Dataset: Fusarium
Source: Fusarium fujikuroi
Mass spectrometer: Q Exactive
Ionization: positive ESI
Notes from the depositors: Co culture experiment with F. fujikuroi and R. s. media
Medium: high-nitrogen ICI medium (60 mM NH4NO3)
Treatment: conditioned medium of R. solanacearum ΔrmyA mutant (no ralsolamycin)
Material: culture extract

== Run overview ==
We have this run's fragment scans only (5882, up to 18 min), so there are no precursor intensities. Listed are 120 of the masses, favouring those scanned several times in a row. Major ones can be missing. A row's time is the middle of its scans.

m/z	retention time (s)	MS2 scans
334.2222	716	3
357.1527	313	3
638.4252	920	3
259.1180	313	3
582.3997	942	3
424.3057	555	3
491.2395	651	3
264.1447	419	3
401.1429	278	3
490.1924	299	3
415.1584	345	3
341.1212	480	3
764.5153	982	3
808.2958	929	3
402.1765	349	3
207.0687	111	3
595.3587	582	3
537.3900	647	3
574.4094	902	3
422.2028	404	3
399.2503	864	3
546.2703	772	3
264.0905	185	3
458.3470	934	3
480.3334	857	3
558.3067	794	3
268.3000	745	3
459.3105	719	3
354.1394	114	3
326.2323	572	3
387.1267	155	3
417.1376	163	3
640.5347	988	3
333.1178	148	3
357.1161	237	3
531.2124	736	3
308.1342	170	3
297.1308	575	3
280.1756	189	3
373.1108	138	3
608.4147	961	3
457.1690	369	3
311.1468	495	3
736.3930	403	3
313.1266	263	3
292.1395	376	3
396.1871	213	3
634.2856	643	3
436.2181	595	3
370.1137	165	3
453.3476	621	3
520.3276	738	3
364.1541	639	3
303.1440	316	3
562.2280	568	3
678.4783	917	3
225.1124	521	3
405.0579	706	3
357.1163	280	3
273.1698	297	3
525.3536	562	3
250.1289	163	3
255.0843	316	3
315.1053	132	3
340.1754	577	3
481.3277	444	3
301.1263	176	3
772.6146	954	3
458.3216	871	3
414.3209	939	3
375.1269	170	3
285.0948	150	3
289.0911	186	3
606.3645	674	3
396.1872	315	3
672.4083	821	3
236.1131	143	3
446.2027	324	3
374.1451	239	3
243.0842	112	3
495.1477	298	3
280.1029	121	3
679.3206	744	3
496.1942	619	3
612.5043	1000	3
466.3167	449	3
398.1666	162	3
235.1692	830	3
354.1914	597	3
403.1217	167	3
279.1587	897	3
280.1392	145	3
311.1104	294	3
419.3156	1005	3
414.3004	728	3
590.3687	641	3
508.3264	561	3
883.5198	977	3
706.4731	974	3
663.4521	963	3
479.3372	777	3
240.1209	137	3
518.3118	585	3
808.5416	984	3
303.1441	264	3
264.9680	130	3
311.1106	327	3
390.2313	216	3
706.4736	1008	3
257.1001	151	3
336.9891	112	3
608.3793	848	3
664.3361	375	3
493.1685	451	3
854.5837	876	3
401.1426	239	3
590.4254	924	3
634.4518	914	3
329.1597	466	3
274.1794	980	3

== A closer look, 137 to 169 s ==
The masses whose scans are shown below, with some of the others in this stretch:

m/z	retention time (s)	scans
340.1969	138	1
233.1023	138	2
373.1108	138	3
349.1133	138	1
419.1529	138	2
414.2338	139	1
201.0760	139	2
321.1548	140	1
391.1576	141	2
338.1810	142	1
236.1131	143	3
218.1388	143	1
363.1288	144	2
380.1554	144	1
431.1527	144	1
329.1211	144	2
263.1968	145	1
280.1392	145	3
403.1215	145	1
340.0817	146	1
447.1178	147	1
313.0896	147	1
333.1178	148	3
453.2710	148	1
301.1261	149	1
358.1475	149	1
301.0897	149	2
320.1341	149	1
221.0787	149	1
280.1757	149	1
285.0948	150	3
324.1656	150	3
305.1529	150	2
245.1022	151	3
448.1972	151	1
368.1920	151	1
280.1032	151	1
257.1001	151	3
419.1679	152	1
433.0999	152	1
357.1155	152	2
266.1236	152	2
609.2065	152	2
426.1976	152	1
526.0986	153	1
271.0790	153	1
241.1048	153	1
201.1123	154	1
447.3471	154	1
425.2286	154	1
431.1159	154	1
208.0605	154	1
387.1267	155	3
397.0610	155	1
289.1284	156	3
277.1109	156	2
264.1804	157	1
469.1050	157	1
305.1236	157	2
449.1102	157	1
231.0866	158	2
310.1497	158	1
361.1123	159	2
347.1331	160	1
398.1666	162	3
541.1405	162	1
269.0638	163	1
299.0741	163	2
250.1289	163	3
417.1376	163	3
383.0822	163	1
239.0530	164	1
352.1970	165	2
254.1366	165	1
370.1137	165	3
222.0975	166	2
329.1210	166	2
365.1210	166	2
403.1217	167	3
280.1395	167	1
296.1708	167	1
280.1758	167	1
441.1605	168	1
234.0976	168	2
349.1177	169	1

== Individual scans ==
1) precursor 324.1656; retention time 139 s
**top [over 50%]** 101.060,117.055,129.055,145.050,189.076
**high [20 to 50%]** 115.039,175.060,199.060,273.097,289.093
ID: Ion C13H26NO8+, likely [M+NH4]+ of C13H22O8; structure open. Estimated probability 0.90.
Peaks:
m/z 101.060 C5H9O2+
m/z 115.039 C5H7O3+
m/z 117.055 C5H9O3+
m/z 129.055 C6H9O3+
m/z 145.050 C6H9O4+
m/z 175.060 C7H11O5+
m/z 189.076 C8H13O5+

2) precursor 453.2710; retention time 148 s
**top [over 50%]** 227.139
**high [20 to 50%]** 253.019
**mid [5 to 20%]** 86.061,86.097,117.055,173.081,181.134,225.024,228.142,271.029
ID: Tentative composition C22H37N4O6+. Estimated probability 0.57.
Peaks:
m/z 86.061 C4H8NO+
m/z 86.097 C5H12N+
m/z 117.055 C5H9O3+
m/z 173.081 C8H13O4+
m/z 181.134 C10H17N2O+
m/z 227.139 C11H19N2O3+

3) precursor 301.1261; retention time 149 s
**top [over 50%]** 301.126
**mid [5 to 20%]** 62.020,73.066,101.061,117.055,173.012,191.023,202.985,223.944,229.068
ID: Low-mass fragments fit 117.055 C5H9O3+, 101.061 C5H9O2+, 73.066 C4H9O+.

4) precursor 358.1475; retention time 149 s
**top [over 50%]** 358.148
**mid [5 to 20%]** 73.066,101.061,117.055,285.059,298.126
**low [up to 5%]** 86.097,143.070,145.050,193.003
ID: Tentative composition C14H25NNaO8+. This ion alone may not settle the call. Estimated probability 0.71.
Peaks:
m/z 73.066 C4H9O+
m/z 86.097 C5H12N+
m/z 101.061 C5H9O2+
m/z 117.055 C5H9O3+
m/z 145.050 C6H9O4+
m/z 285.059 C10H14NaO8+
m/z 298.126 C12H21NNaO6+
m/z 358.148 precursor

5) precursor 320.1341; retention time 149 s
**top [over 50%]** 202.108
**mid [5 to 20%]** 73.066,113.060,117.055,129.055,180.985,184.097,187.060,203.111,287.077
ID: Tentative composition C13H22NO8+. Estimated probability 0.57.
Peaks:
m/z 73.066 C4H9O+
m/z 113.060 C6H9O2+
m/z 117.055 C5H9O3+
m/z 129.055 C6H9O3+
m/z 184.097 C9H14NO3+
m/z 187.060 C8H11O5+
m/z 202.108 C9H16NO4+

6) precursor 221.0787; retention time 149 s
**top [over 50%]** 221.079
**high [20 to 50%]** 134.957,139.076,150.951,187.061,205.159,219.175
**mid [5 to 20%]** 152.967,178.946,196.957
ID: No confident match or formula.

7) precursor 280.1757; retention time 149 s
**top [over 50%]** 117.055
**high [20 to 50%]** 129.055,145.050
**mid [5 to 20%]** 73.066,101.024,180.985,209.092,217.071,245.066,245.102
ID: Ion C12H26NO6+, likely [M+NH4]+ of C12H22O6; structure open. Estimated probability 0.94.
Peaks:
m/z 73.066 C4H9O+
m/z 101.024 C4H5O3+
m/z 117.055 C5H9O3+
m/z 129.055 C6H9O3+
m/z 145.050 C6H9O4+

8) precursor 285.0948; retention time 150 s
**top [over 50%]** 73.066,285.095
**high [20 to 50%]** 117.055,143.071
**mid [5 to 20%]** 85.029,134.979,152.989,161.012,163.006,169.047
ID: Ion C11H18NaO7+, likely [M+Na]+ of C11H18O7; structure open. This ion alone may not settle the call. Estimated probability 0.81.
Peaks:
m/z 73.066 C4H9O+
m/z 85.029 C4H5O2+
m/z 117.055 C5H9O3+
m/z 169.047 C6H10NaO4+
m/z 285.095 precursor

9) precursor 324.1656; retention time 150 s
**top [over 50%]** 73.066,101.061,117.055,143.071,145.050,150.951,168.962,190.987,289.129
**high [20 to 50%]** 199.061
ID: Ion formula C13H26NO8+; adduct and structure open. Estimated probability 0.91.
Peaks:
m/z 73.066 C4H9O+
m/z 101.061 C5H9O2+
m/z 117.055 C5H9O3+
m/z 145.050 C6H9O4+
m/z 289.129 C13H21O7+

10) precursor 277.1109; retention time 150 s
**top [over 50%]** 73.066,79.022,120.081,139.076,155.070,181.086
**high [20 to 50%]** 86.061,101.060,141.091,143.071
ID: Low-mass fragments fit 120.081 C8H10N+, 101.060 C5H9O2+, 86.061 C4H8NO+, 73.066 C4H9O+. Commonly read as 120.081 (phenylalanine immonium), though other structures fit.

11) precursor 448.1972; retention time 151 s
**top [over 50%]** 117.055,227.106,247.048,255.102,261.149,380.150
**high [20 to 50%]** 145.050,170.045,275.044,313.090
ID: Tentative composition C23H30NO8+. Estimated probability 0.63.
Peaks:
m/z 117.055 C5H9O3+
m/z 145.050 C6H9O4+
m/z 170.045 C7H8NO4+
m/z 227.106 C15H15O2+
m/z 247.048 C12H9NO5+•
m/z 255.102 C16H15O3+
m/z 261.149 C16H21O3+
m/z 275.044 C13H9NO6+•
m/z 380.150 C22H22NO5+

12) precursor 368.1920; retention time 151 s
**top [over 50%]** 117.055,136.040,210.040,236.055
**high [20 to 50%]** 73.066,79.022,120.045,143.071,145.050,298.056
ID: Low-mass fragments fit 117.055 C5H9O3+, 73.066 C4H9O+.

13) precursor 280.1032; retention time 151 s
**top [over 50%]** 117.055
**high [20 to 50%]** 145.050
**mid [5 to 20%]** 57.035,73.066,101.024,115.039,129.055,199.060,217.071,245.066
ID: Ion C10H18NO8+, likely [M+NH4]+ of C10H14O8; structure open. Estimated probability 0.97.
Peaks:
m/z 57.035 C3H5O+
m/z 73.066 C4H9O+
m/z 101.024 C4H5O3+
m/z 115.039 C5H7O3+
m/z 117.055 C5H9O3+
m/z 129.055 C6H9O3+
m/z 145.050 C6H9O4+
m/z 199.060 C9H11O5+
m/z 217.071 C9H13O6+
m/z 245.066 C10H13O7+

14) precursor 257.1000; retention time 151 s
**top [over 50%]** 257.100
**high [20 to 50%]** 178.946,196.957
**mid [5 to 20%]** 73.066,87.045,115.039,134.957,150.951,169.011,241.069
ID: Low-mass fragments fit 115.039 C5H7O3+, 87.045 C4H7O2+, 73.066 C4H9O+.

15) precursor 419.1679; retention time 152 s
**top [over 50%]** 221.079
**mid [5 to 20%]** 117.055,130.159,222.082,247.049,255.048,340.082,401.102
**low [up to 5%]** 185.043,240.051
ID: Tentative composition C20H28NaO8+. Estimated probability 0.55.
Peaks:
m/z 117.055 C5H9O3+
m/z 185.043 C6H10NaO5+
m/z 221.079 C10H14NaO4+
m/z 255.048 C9H12NaO7+

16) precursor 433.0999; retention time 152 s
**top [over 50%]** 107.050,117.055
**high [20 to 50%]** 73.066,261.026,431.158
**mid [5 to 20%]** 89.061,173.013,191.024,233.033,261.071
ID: Low-mass fragments fit 117.055 C5H9O3+, 89.061 C4H9O2+, 73.066 C4H9O+. Commonly read as 89.061 (polyethylene glycol unit), though other structures fit.

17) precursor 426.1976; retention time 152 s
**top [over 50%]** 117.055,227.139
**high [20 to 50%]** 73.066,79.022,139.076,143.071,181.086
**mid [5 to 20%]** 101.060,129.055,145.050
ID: Tentative composition C17H32NO11+. Estimated probability 0.69.
Peaks:
m/z 73.066 C4H9O+
m/z 101.060 C5H9O2+
m/z 117.055 C5H9O3+
m/z 129.055 C6H9O3+
m/z 139.076 C8H11O2+
m/z 145.050 C6H9O4+
m/z 181.086 C10H13O3+

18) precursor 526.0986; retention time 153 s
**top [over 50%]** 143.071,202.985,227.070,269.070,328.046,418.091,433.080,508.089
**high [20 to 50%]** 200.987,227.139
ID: Neutral losses: H2O to 508.089.

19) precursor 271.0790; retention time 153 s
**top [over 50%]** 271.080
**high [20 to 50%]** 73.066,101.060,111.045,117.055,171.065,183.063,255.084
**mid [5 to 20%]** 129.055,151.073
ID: Low-mass fragments fit 117.055 C5H9O3+, 101.060 C5H9O2+, 73.066 C4H9O+.

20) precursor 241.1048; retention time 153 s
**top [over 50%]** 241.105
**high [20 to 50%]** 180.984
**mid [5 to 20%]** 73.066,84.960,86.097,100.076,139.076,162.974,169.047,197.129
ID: Low-mass fragments fit 100.076 C5H10NO+, 73.066 C4H9O+.

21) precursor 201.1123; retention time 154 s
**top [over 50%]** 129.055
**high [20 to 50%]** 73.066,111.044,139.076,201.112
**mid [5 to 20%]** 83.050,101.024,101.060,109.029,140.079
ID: Ion formula C10H17O4+; adduct and structure open. Estimated probability 0.97.
Peaks:
m/z 73.066 C4H9O+
m/z 83.050 C5H7O+
m/z 101.024 C4H5O3+
m/z 101.060 C5H9O2+
m/z 109.029 C6H5O2+
m/z 111.044 C6H7O2+
m/z 129.055 C6H9O3+
m/z 139.076 C8H11O2+
m/z 201.112 precursor
Candidates for C10H16O4 [M+H]+, with the chance of each:
1,6-dioxacyclododecane-7,12-dione, O=C1CCCCC(=O)OCCCCO1 (0.10)
something else (0.90)

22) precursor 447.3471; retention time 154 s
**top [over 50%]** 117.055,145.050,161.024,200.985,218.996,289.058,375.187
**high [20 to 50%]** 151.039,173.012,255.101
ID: Tentative composition C28H47O4+. Some main peaks are unassigned, so the spectrum may be mixed.

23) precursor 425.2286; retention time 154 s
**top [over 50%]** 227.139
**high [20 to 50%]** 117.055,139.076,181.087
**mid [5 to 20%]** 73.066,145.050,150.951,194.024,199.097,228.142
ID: Formula candidates: C21H33N2O7+ 0.21. Low-mass fragments fit 117.055 C5H9O3+, 73.066 C4H9O+.

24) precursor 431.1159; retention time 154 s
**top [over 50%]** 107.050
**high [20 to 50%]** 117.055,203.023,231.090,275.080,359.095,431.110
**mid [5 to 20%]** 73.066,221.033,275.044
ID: Low-mass fragments fit 117.055 C5H9O3+, 73.066 C4H9O+.

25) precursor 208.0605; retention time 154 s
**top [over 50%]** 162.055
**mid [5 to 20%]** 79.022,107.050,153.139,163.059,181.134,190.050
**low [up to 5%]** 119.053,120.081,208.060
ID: Tentative composition C10H10NO4+. This spectrum alone may not be enough to confirm it. Estimated probability 0.76.
Peaks:
m/z 107.050 C7H7O+
m/z 162.055 C9H8NO2+
m/z 190.050 C10H8NO3+
m/z 208.060 precursor
Candidates for C10H9NO4 [M+H]+, with the chance of each:
O=C1NC(C(=O)O)Cc2ccc(O)cc21 (0.09)
JS-1, O=C(O)C1Cc2cc(O)c(O)cc2C=N1 (0.03)
something else (0.88)

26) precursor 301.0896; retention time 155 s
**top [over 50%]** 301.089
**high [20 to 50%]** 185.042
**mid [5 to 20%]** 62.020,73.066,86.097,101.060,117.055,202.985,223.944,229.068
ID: Low-mass fragments fit 117.055 C5H9O3+, 101.060 C5H9O2+, 86.097 C5H12N+, 73.066 C4H9O+. Commonly read as 86.097 (leucine or isoleucine immonium), though other structures fit.

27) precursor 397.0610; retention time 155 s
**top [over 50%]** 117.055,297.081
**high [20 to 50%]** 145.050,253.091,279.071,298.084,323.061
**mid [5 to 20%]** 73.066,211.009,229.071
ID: Neutral losses: C2H2O3 to 323.061. Low-mass fragments fit 117.055 C5H9O3+, 73.066 C4H9O+.

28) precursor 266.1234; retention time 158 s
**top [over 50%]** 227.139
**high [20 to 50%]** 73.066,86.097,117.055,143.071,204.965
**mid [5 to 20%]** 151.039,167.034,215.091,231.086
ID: Tentative composition C10H20NO7+. This ion alone may not settle the call. Estimated probability 0.76.
Peaks:
m/z 73.066 C4H9O+
m/z 86.097 C5H12N+
m/z 117.055 C5H9O3+
m/z 151.039 C8H7O3+
m/z 167.034 C8H7O4+
m/z 231.086 C10H15O6+

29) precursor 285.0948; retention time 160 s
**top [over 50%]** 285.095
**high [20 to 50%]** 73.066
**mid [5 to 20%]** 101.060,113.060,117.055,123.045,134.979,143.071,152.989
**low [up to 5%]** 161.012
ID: Ion C11H18NaO7+, likely [M+Na]+ of C11H18O7; structure open. This ion alone may not settle the call. Estimated probability 0.81.
Peaks:
m/z 73.066 C4H9O+
m/z 101.060 C5H9O2+
m/z 113.060 C6H9O2+
m/z 117.055 C5H9O3+
m/z 123.045 C7H7O2+
m/z 285.095 precursor

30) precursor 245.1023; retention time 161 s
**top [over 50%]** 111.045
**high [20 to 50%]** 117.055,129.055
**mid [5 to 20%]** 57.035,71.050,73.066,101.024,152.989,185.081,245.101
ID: Formula candidates: C11H17O6+ 0.74. If right, neutral C11H16O6, [M+H]+. If C11H17O6+: assigned product ions: 185.081 C9H13O4+, 129.055 C6H9O3+, 117.055 C5H9O3+, 111.045 C6H7O2+, 101.024 C4H5O3+, 73.066 C4H9O+, 71.050 C4H7O+, 57.035 C3H5O+.

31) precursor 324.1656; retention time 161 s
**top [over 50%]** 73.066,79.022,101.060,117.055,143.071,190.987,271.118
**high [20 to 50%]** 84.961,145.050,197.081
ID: Tentative composition C13H26NO8+. A better scan would help confirm this. Estimated probability 0.82.
Peaks:
m/z 73.066 C4H9O+
m/z 101.060 C5H9O2+
m/z 117.055 C5H9O3+
m/z 145.050 C6H9O4+
m/z 197.081 C10H13O4+
m/z 271.118 C13H19O6+

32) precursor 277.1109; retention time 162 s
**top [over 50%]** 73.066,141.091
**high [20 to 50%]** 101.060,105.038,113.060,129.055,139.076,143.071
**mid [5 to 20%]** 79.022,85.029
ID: Formula candidates: C12H21O5S+ 0.69. If right, neutral C12H20O5S, [M+H]+. If C12H21O5S+: assigned ions: 141.091 C8H13O2+, 139.076 C8H11O2+, 129.055 C6H9O3+, 113.060 C6H9O2+, 105.038 C4H9OS+, 101.060 C5H9O2+, 85.029 C4H5O2+, 79.022 C2H7OS+, 73.066 C4H9O+.

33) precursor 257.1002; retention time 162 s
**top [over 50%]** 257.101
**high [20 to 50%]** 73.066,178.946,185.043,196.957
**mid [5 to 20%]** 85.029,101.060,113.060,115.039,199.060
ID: Low-mass fragments fit 115.039 C5H7O3+, 85.029 C4H5O2+, 73.066 C4H9O+.

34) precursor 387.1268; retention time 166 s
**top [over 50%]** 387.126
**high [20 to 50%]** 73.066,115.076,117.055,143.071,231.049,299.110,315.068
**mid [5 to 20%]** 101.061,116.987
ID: Low-mass fragments fit 117.055 C5H9O3+, 101.061 C5H9O2+, 73.066 C4H9O+.

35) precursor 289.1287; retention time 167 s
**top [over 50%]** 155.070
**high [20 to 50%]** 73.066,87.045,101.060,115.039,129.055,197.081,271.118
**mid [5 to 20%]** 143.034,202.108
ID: Tentative composition C13H21O7+. Estimated probability 0.75.
Peaks:
m/z 73.066 C4H9O+
m/z 87.045 C4H7O2+
m/z 101.060 C5H9O2+
m/z 115.039 C5H7O3+
m/z 129.055 C6H9O3+
m/z 143.034 C6H7O4+
m/z 155.070 C8H11O3+
m/z 197.081 C10H13O4+
m/z 271.118 C13H19O6+

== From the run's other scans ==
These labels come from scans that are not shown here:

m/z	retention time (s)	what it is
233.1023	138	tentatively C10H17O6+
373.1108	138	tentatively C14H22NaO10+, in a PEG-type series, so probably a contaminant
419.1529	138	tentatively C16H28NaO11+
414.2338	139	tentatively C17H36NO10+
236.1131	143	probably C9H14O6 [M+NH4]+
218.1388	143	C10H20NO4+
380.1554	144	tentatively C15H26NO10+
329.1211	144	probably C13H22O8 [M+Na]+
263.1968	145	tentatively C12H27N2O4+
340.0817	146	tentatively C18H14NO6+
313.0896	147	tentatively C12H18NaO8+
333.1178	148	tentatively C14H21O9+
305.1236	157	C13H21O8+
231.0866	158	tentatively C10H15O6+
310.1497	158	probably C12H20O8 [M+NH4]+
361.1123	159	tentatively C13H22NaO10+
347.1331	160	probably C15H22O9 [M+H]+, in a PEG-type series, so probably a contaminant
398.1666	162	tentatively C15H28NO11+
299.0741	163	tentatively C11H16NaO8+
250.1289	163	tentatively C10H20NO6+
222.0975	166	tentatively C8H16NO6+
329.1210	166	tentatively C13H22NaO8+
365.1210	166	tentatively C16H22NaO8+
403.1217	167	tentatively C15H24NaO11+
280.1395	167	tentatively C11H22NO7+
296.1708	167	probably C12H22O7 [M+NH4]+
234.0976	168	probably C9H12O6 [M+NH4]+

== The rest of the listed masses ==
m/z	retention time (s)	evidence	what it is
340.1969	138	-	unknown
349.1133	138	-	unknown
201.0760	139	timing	probably [M+H-H2O]+ of the molecule that gives 236.1131 (C9H14O6)
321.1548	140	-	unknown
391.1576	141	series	likely a PEG-type polymer or detergent, one of a series 44.026 Da apart in neutral mass
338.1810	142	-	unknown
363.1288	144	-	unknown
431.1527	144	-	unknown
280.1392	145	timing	probably [M+NH4]+ of the molecule that gives 285.0948 (C11H18O7)
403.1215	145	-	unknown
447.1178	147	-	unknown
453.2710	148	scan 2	tentatively C22H37N4O6+
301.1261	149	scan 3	unknown
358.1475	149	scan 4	tentatively C14H25NNaO8+
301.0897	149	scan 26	unknown
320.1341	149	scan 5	tentatively C13H22NO8+
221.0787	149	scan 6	unknown
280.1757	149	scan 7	probably C12H22O6 [M+NH4]+
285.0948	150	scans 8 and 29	probably C11H18O7 [M+Na]+
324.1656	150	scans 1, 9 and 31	probably C13H22O8 [M+NH4]+
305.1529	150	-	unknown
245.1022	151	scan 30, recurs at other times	unknown (perhaps background, or a peak's tail)
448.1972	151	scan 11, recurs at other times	tentatively C23H30NO8+ (perhaps background, or a peak's tail)
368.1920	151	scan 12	unknown
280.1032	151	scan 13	probably C10H14O8 [M+NH4]+
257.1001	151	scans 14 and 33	unknown
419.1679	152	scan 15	tentatively C20H28NaO8+
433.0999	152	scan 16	unknown
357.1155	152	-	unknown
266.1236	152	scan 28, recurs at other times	tentatively C10H20NO7+ (perhaps background, or a peak's tail)
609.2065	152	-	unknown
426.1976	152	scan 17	tentatively C17H32NO11+
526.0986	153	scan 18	unknown
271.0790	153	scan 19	unknown
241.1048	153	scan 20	unknown
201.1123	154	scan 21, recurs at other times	C10H17O4+ (perhaps background, or a peak's tail)
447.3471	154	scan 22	tentatively C28H47O4+ (the spectrum may be mixed)
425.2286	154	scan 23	unknown
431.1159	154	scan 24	unknown
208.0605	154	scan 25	tentatively C10H10NO4+
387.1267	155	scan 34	unknown
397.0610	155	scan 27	unknown
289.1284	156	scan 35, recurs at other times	tentatively C13H21O7+ (perhaps background, or a peak's tail)
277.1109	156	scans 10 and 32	unknown
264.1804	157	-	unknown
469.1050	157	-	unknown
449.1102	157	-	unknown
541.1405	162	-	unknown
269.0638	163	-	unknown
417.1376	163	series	likely a PEG-type polymer or detergent, one of a series 44.026 Da apart in neutral mass
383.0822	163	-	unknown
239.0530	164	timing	probably [M+Na]+ of the molecule that gives 234.0976 (C9H12O6)
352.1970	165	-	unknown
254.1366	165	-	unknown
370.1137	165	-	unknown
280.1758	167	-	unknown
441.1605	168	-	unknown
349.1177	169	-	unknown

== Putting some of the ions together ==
- At 143 s, 2 masses probably come from one molecule, C9H14O6: 236.1131 [M+NH4]+ and 201.0760 [M+H-H2O]+.
- At 150 s, 2 masses probably come from one molecule, C11H18O7: 285.0948 [M+Na]+ and 280.1392 [M+NH4]+.
- At 168 s, 2 masses probably come from one molecule, C9H12O6: 234.0976 [M+NH4]+ and 239.0530 [M+Na]+.